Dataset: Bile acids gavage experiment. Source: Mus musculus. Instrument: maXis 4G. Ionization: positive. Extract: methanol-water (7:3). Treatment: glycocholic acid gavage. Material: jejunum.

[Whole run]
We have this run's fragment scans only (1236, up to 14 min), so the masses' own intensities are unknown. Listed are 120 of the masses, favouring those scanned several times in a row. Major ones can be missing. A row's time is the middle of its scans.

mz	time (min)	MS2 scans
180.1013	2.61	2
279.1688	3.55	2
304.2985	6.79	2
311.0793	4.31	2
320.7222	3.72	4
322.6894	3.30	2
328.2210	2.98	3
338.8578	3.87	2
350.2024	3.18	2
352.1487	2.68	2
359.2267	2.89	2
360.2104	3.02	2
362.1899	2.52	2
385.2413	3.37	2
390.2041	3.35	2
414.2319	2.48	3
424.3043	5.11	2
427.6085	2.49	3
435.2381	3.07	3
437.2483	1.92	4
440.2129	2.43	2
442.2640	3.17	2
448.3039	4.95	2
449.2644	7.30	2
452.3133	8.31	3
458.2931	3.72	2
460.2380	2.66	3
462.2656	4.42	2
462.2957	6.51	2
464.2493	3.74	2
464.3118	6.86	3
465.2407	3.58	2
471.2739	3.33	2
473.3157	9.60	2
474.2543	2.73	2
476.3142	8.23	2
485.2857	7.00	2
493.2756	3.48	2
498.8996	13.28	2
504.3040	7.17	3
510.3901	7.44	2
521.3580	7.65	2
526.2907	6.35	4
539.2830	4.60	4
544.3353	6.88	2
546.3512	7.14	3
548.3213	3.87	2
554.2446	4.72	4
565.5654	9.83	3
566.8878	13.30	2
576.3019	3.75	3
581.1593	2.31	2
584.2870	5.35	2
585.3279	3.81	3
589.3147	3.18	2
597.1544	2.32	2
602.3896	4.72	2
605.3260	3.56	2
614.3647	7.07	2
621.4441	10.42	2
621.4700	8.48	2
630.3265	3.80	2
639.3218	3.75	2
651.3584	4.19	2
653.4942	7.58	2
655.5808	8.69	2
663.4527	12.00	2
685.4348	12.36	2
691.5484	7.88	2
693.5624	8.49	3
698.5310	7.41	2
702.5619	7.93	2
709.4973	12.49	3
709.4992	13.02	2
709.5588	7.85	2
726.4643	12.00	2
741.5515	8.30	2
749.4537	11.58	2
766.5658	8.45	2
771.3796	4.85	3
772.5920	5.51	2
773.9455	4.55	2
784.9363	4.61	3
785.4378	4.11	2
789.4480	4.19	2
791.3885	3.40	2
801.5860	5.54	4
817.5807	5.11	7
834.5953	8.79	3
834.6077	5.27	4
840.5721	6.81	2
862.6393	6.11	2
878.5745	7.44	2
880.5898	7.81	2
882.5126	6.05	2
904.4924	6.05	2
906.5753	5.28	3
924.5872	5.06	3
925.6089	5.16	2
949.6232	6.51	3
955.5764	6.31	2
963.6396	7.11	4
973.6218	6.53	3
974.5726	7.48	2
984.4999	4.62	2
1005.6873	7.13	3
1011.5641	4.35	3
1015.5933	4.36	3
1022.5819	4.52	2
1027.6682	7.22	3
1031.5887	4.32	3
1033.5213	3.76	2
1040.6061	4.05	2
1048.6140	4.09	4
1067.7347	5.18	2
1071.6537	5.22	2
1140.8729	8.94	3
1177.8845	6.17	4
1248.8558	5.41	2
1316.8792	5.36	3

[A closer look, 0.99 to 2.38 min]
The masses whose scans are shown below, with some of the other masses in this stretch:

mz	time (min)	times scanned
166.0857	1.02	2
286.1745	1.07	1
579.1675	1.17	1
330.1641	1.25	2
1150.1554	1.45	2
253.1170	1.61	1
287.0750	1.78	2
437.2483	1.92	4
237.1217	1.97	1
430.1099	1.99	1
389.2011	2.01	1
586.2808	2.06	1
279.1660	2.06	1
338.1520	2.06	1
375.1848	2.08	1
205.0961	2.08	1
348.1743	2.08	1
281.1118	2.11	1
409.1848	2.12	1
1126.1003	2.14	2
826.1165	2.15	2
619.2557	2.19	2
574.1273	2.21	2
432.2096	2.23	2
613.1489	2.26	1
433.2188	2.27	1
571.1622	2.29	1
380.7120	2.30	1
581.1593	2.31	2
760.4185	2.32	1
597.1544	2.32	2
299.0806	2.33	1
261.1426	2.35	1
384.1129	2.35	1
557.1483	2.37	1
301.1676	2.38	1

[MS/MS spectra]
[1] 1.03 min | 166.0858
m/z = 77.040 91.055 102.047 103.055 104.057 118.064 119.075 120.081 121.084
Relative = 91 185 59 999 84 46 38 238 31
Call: Tentative: Phenylalanine (C9H11NO2, [M+H]+), NC(Cc1ccccc1)C(=O)O, or a close isomer.
Peaks: 120.081 C8H10N+; 103.055 C8H7+; 91.055 C7H7+

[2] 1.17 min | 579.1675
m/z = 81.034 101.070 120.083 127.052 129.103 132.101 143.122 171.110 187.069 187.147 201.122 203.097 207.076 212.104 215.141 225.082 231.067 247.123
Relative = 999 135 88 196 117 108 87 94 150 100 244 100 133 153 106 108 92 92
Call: Small ions: 101.070 C4H9N2O+, 81.034 C5H5O+. No confident formula. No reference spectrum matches.

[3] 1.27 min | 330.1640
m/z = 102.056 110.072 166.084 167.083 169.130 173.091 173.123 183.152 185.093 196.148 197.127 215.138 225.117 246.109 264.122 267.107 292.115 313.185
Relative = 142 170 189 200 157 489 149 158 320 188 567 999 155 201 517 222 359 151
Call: Best ion formula, uncertain: C14H24N3O6+.

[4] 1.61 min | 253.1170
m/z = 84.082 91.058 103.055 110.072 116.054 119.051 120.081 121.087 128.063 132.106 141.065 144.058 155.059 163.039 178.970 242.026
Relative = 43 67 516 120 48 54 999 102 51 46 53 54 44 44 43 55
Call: Likely H-Phe-Ser-OH, NC(Cc1ccccc1)C(=O)NC(CO)C(=O)O or a close isomer (C12H16N2O4, [M+H]+).
Peaks: 163.039 C9H7O3+; 120.081 C8H10N+; 103.055 C8H7+

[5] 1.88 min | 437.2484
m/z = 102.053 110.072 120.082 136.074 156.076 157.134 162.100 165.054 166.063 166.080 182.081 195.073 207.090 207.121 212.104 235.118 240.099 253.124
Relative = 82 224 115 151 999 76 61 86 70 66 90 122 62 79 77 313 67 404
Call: Best ion formula, uncertain: C20H33N6O5+. A better scan would help confirm this.
Peaks: 253.124 C6H17N6O5+; 235.118 C11H15N4O2+; 195.073 C4H11N4O5+; 182.081 C9H12NO3+; 157.134 C8H17N2O+; 156.076 C6H10N3O2+; 110.072 C5H8N3+

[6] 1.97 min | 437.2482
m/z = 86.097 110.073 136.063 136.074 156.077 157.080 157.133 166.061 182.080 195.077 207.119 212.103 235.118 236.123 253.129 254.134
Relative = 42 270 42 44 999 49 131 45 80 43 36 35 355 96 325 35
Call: Likely formula C20H32N6O5 ([M+H]+, ion C20H33N6O5+).
Peaks: 253.129 C11H17N4O3+; 195.077 C9H11N2O3+; 166.061 C7H8N3O2+; 157.133 C8H17N2O+; 156.077 C6H10N3O2+; 86.097 C5H12N+
Chance of each structure for C20H32N6O5 [M+H]+: 11% CCC(C)C(NC(=O)C(C)N)C(=O)N1CCCC1C(=O)NC(Cc1cnc[nH]1)C(=O)O (in silico); 7% CC(C)CC(NC(=O)C(C)N)C(=O)N1CCCC1C(=O)NC(Cc1cnc[nH]1)C(=O)O (in silico); 82% other

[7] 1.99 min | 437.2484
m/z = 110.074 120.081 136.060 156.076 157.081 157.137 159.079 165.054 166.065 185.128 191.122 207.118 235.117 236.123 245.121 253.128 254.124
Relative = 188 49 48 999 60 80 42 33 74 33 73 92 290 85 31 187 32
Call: Likely formula C20H32N6O5 ([M+H]+, ion C20H33N6O5+).
Peaks: 166.065 C12H8N+; 156.076 C6H10N3O2+; 136.060 C4H10NO4+; 120.081 C8H10N+
Chance of each structure for C20H32N6O5 [M+H]+: 11% CCC(C)C(NC(=O)C(C)N)C(=O)N1CCCC1C(=O)NC(Cc1cnc[nH]1)C(=O)O (in silico); 7% CC(C)CC(NC(=O)C(C)N)C(=O)N1CCCC1C(=O)NC(Cc1cnc[nH]1)C(=O)O (in silico); 82% other

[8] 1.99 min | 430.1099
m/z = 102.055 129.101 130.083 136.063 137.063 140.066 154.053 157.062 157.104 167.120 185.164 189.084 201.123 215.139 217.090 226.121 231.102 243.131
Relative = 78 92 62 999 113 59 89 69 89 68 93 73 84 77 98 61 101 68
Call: Small ions: 102.055 C4H8NO2+. No confident formula. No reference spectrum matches.

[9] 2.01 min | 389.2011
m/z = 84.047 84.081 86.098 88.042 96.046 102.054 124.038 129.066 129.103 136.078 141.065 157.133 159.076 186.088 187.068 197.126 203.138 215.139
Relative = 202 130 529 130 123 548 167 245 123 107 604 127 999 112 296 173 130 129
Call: Best ion formula, uncertain: C16H29N4O7+.
Peaks: 215.139 C10H19N2O3+; 159.076 C6H11N2O3+; 157.133 C8H17N2O+; 129.103 C6H13N2O+; 129.066 C5H9N2O2+; 124.038 C4H4N4O+•; 84.081 C5H10N+

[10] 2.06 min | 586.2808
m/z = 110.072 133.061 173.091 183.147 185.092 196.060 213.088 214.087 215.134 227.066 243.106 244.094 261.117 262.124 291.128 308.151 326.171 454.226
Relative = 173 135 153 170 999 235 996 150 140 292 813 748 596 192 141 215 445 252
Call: Likely formula C24H39N7O10 ([M+H]+, ion C24H40N7O10+). A better scan would help confirm this.
Peaks: 454.226 C15H32N7O9+; 326.171 C15H24N3O5+; 308.151 C17H18N5O+; 262.124 C18H16NO+; 227.066 C9H11N2O5+; 214.087 C13H12NO2+; 196.060 C9H10NO4+; 185.092 C8H13N2O3+; 133.061 C4H9N2O3+; 110.072 C5H8N3+
Chance of each structure for C24H39N7O10 [M+H]+: 10% CC(C)CC(NC(=O)C1CCCN1C(=O)C(N)CC(=O)O)C(=O)NC(CCC(N)=O)C(=O)NC(CC(N)=O)C(=O)O (in silico); 90% other

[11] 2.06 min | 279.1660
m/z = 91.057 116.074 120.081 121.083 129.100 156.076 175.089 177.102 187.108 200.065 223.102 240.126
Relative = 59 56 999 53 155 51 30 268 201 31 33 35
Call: Small ions: 120.081 C8H10N+. Possible markers: 120.081 (phenylalanine immonium). No confident formula. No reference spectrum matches.

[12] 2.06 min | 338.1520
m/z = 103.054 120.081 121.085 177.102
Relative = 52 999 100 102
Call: Ranked ion formulas (unconfirmed): C16H24N3O3S+ 0.72. Top candidate: [M+H]+ of C16H23N3O3S. Assuming C16H24N3O3S+: assigned ions: 177.102 C10H13N2O+, 120.081 C8H10N+, 103.054 C8H7+. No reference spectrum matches.

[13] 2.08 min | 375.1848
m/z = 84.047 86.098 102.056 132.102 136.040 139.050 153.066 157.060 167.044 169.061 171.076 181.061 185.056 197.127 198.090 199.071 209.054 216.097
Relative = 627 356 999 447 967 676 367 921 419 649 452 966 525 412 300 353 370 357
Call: Likely formula C15H26N4O7 ([M+H]+, ion C15H27N4O7+).
Peaks: 216.097 C8H14N3O4+; 199.071 C8H11N2O4+; 185.056 C7H9N2O4+; 181.061 C8H9N2O3+; 171.076 C7H11N2O3+; 169.061 C7H9N2O3+; 157.060 C6H9N2O3+; 153.066 C7H9N2O2+; 139.050 C6H7N2O2+; 136.040 C7H6NO2+; 132.102 C6H14NO2+; 102.056 C4H8NO2+
Chance of each structure for C15H26N4O7 [M+H]+: 13% Asn-Glu-Leu, CC(C)CC(NC(=O)C(CCC(=O)O)NC(=O)C(N)CC(N)=O)C(=O)O; 9% Asn-Glu-Ile, CCC(C)C(NC(=O)C(CCC(=O)O)NC(=O)C(N)CC(N)=O)C(=O)O; 78% other

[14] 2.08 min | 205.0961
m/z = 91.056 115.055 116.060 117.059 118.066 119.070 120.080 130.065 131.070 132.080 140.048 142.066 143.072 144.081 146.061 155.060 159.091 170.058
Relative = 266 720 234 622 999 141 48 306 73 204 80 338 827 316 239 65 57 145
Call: Ion formula C11H13N2O2+; adduct and structure open. A better scan would help confirm this.
Peaks: 155.060 C10H7N2+; 146.061 C9H8NO+; 144.081 C10H10N+; 143.072 C10H9N+•; 142.066 C10H8N+; 130.065 C9H8N+; 120.080 C8H10N+; 118.066 C8H8N+; 115.055 C9H7+

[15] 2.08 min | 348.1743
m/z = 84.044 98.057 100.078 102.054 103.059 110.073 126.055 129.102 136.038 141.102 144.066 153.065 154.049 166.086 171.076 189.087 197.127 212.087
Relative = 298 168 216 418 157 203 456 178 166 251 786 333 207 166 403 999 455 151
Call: Likely formula C14H25N3O7 ([M+H]+, ion C14H26N3O7+).
Peaks: 212.087 C5H14N3O6+; 189.087 C7H13N2O4+; 171.076 C7H11N2O3+; 166.086 C9H12NO2+; 154.049 C7H8NO3+; 153.065 C7H9N2O2+; 144.066 C6H10NO3+; 141.102 C7H13N2O+; 129.102 C6H13N2O+; 126.055 C6H8NO2+; 84.044 C4H6NO+
Chance of each structure for C14H25N3O7 [M+H]+: 12% Ser-Glu-Leu, CC(C)CC(NC(=O)C(CCC(=O)O)NC(=O)C(N)CO)C(=O)O; 10% Ser-Glu-Ile, CCC(C)C(NC(=O)C(CCC(=O)O)NC(=O)C(N)CO)C(=O)O; 78% other

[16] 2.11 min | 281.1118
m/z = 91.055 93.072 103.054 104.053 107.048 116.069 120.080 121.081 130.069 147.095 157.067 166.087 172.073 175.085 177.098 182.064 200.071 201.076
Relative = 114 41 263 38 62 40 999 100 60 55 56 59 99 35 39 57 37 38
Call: [M+H]+ of C13H16N2O5; a weak lead is H-phe-asp-oh, NC(Cc1ccccc1)C(=O)NC(CC(=O)O)C(=O)O or something close to it. Likely class: Carboxylic acids and derivatives.
Peaks: 166.087 C9H12NO2+; 120.080 C8H10N+; 103.054 C8H7+; 91.055 C7H7+
Chance of each structure for C13H16N2O5 [M+H]+: 40% H-phe-asp-oh, NC(Cc1ccccc1)C(=O)NC(CC(=O)O)C(=O)O; 14% Asp-Phe, NC(CC(=O)O)C(=O)NC(Cc1ccccc1)C(=O)O; 46% other

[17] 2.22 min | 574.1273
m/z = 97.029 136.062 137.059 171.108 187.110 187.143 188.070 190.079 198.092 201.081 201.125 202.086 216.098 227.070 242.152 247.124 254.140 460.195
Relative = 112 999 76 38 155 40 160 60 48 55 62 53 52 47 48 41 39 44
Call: Likely formula C19H24N7O12P ([M+H]+, ion C19H25N7O12P+).
Peaks: 198.092 C13H12NO+; 187.110 C11H13N3+•; 97.029 C5H5O2+
Chance of each structure for C19H24N7O12P [M+H]+: 23% Nc1ncnc2c1ncn2C1OC(CO)C(OP(=O)(O)OCC2OC(n3ccc(=O)[nH]c3=O)C(O)C2O)C1O; 14% Nc1ncnc2c1ncn2C1OC(COP(=O)(O)OC2C(O)C(CO)OC2n2ccc(O)nc2=O)C(O)C1O; 12% Uridylyladenosine, Nc1ncnc2c1ncn2C1OC(COP(=O)(O)OC2C(CO)OC(n3ccc(=O)[nH]c3=O)C2O)C(O)C1O; 5% Nc1ncnc2c1ncn2C1OC(CC(OP(=O)(O)O)C2OC(n3ccc(=O)[nH]c3=O)C(O)C2O)C(O)C1O; 5% Nc1ncnc2c1ncn2C1OC(CC2(n3ccc(=O)[nH]c3=O)OC(COP(=O)(O)O)C(O)C2O)C(O)C1O; 41% other

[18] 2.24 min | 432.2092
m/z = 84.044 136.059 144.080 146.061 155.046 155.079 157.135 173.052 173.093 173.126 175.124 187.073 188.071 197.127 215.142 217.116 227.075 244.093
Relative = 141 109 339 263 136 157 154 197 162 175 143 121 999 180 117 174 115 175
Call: Small ions: 144.080 C10H10N+, 84.044 C4H6NO+. No confident formula. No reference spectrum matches.

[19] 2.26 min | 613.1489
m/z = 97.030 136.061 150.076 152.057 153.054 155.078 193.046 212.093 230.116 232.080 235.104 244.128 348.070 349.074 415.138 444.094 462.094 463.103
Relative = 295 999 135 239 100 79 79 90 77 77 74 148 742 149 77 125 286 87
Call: Likely formula C20H25N10O11P ([M+H]+, ion C20H26N10O11P+).
Peaks: 152.057 C5H6N5O+; 150.076 C5H12NO4+
Chance of each structure for C20H25N10O11P [M+H]+: 19% Nc1nc2c(ncn2C2OC(COP(=O)(O)OC3C(CO)OC(n4cnc5c(N)ncnc54)C3O)C(O)C2O)c(=O)[nH]1; 16% Nc1nc2c(ncn2C2OC(CO)C(OP(=O)(O)OCC3OC(n4cnc5c(N)ncnc54)C(O)C3O)C2O)c(=O)[nH]1; 14% Nc1nc2c(ncn2C2OC(CO)C(O)C2OP(=O)(O)OCC2OC(n3cnc4c(N)ncnc43)C(O)C2O)c(=O)[nH]1; 4% COC1OC(n2cnc3c(=O)[nH]c(N)nc32)C(O)C1OP(=O)(O)OCC1OC(n2cnc3c(N)ncnc32)C(O)C1O; 4% COC1OC(n2cnc3c(N)ncnc32)C(O)C1OP(=O)(O)OCC1OC(n2cnc3c(=O)[nH]c(N)nc32)C(O)C1O; 43% other

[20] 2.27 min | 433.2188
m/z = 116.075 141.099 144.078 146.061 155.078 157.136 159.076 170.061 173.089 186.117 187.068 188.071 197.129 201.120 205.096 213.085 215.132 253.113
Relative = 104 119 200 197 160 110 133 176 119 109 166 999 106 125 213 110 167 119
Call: Small ions: 159.076 C6H11N2O3+. No confident formula. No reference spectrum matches.

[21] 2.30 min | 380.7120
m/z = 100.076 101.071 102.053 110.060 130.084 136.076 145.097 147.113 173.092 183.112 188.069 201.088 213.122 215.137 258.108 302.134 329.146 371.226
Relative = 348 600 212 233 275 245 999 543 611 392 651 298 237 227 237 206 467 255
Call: Small ions: 147.113 C6H15N2O2+, 145.097 C6H13N2O2+, 110.060 C6H8NO+, 101.071 C4H9N2O+, 100.076 C5H10NO+. No confident formula. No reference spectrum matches.

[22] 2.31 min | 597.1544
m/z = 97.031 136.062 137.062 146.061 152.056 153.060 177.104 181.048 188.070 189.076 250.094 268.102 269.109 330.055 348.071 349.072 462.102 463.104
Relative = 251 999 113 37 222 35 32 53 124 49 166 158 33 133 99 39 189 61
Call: [M+H]+ of C20H25N10O10P; a weak lead is Nc1ncnc2c1ncn2C1OC(COP(=O)(O)OC2C(CO)OC(n3cnc4c(N)ncnc43)C2O)C(O)C1O or something close to it.
Peaks: 152.056 C4H10NO5+; 136.062 C5H6N5+
Chance of each structure for C20H25N10O10P [M+H]+: 32% Nc1ncnc2c1ncn2C1OC(COP(=O)(O)OC2C(CO)OC(n3cnc4c(N)ncnc43)C2O)C(O)C1O; 10% Nc1ncnc2c1ncn2C1OC(COP(=O)(O)OC2C(O)C(CO)OC2n2cnc3c(N)ncnc32)C(O)C1O; 4% Nc1ncnc2c1ncn2C1OC(COP(=O)(O)OCC2OC(n3cnc4c(N)ncnc43)C(O)C2O)C(O)C1O; 4% COC1OC(n2cnc3c(N)ncnc32)C(O)C1OP(=O)(O)OCC1OC(n2cnc3c(N)ncnc32)C(O)C1O; 50% other

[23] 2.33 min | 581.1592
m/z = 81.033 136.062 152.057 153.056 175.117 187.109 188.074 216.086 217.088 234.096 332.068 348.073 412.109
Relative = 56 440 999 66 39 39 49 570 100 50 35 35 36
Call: Likely formula C20H25N10O9P ([M+H]+, ion C20H26N10O9P+).
Peaks: 152.057 C5H6N5O+; 136.062 C5H6N5+; 81.033 C5H5O+
Chance of each structure for C20H25N10O9P [M+H]+: 25% Nc1nc2c(ncn2C2CC(O)C(COP(=O)(O)OC3CC(n4cnc5c(N)ncnc54)OC3CO)O2)c(=O)[nH]1; 20% Nc1nc2c(ncn2C2CC(O)C(COP(=O)(O)OCC3OC(n4cnc5c(N)ncnc54)CC3O)O2)c(=O)[nH]1; 6% Nc1nc2c(ncn2C2CC(OP(=O)(O)OCC3OC(n4cnc5c(N)ncnc54)CC3O)C(CO)O2)c(=O)[nH]1; 4% Nc1nc2c(ncn2C2OC(CO)CC2OP(=O)(O)OCC2OC(n3cnc4c(N)ncnc43)CC2O)c(=O)[nH]1; 45% other

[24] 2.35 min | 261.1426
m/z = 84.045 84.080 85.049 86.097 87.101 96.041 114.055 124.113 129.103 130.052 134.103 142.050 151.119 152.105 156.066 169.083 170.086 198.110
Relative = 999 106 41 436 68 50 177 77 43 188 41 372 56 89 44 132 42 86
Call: Likely formula C11H20N2O5 ([M+H]+, ion C11H21N2O5+). A better scan would help confirm this.
Peaks: 169.083 C4H13N2O5+; 156.066 C7H10NO3+; 142.050 C6H8NO3+; 129.103 C6H13N2O+; 124.113 C8H14N+; 114.055 C5H8NO2+; 86.097 C5H12N+; 84.080 C5H10N+; 84.045 C4H6NO+

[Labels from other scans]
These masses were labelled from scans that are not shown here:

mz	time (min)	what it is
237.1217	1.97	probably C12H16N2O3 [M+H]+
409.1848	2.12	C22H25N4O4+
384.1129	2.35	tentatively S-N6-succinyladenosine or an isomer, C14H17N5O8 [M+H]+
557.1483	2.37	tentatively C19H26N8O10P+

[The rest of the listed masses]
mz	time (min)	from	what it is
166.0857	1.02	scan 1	tentatively Phenylalanine or an isomer, C9H11NO2 [M+H]+
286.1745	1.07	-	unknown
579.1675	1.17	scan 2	unknown
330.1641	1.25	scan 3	tentatively C14H24N3O6+
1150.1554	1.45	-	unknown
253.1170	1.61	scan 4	likely H-Phe-Ser-OH or an isomer, C12H16N2O4 [M+H]+
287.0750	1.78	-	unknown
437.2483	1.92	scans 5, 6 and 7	probably C20H32N6O5 [M+H]+
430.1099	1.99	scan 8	unknown
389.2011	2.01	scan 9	tentatively C16H29N4O7+
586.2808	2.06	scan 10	probably C24H39N7O10 [M+H]+
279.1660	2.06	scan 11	unknown
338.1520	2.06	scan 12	unknown
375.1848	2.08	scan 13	probably C15H26N4O7 [M+H]+
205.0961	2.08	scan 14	probably C11H13N2O2+
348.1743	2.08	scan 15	probably C14H25N3O7 [M+H]+
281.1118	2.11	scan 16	tentatively H-phe-asp-oh or an isomer, C13H16N2O5 [M+H]+
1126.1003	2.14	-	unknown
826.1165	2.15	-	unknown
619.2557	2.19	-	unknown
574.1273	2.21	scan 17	probably C19H24N7O12P [M+H]+
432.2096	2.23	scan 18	unknown
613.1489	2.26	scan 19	probably C20H25N10O11P [M+H]+
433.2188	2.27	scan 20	unknown
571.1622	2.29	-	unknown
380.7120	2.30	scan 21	unknown
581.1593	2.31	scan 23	probably C20H25N10O9P [M+H]+
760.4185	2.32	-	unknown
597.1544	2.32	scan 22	tentatively Nc1ncnc2c1ncn2C1OC(COP(=O)(O)OC2C(CO)OC(n3cnc4c(N)ncnc43)C2O)C(O)C1O or an isomer, C20H25N10O10P [M+H]+
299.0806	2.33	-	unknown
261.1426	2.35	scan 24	probably C11H20N2O5 [M+H]+
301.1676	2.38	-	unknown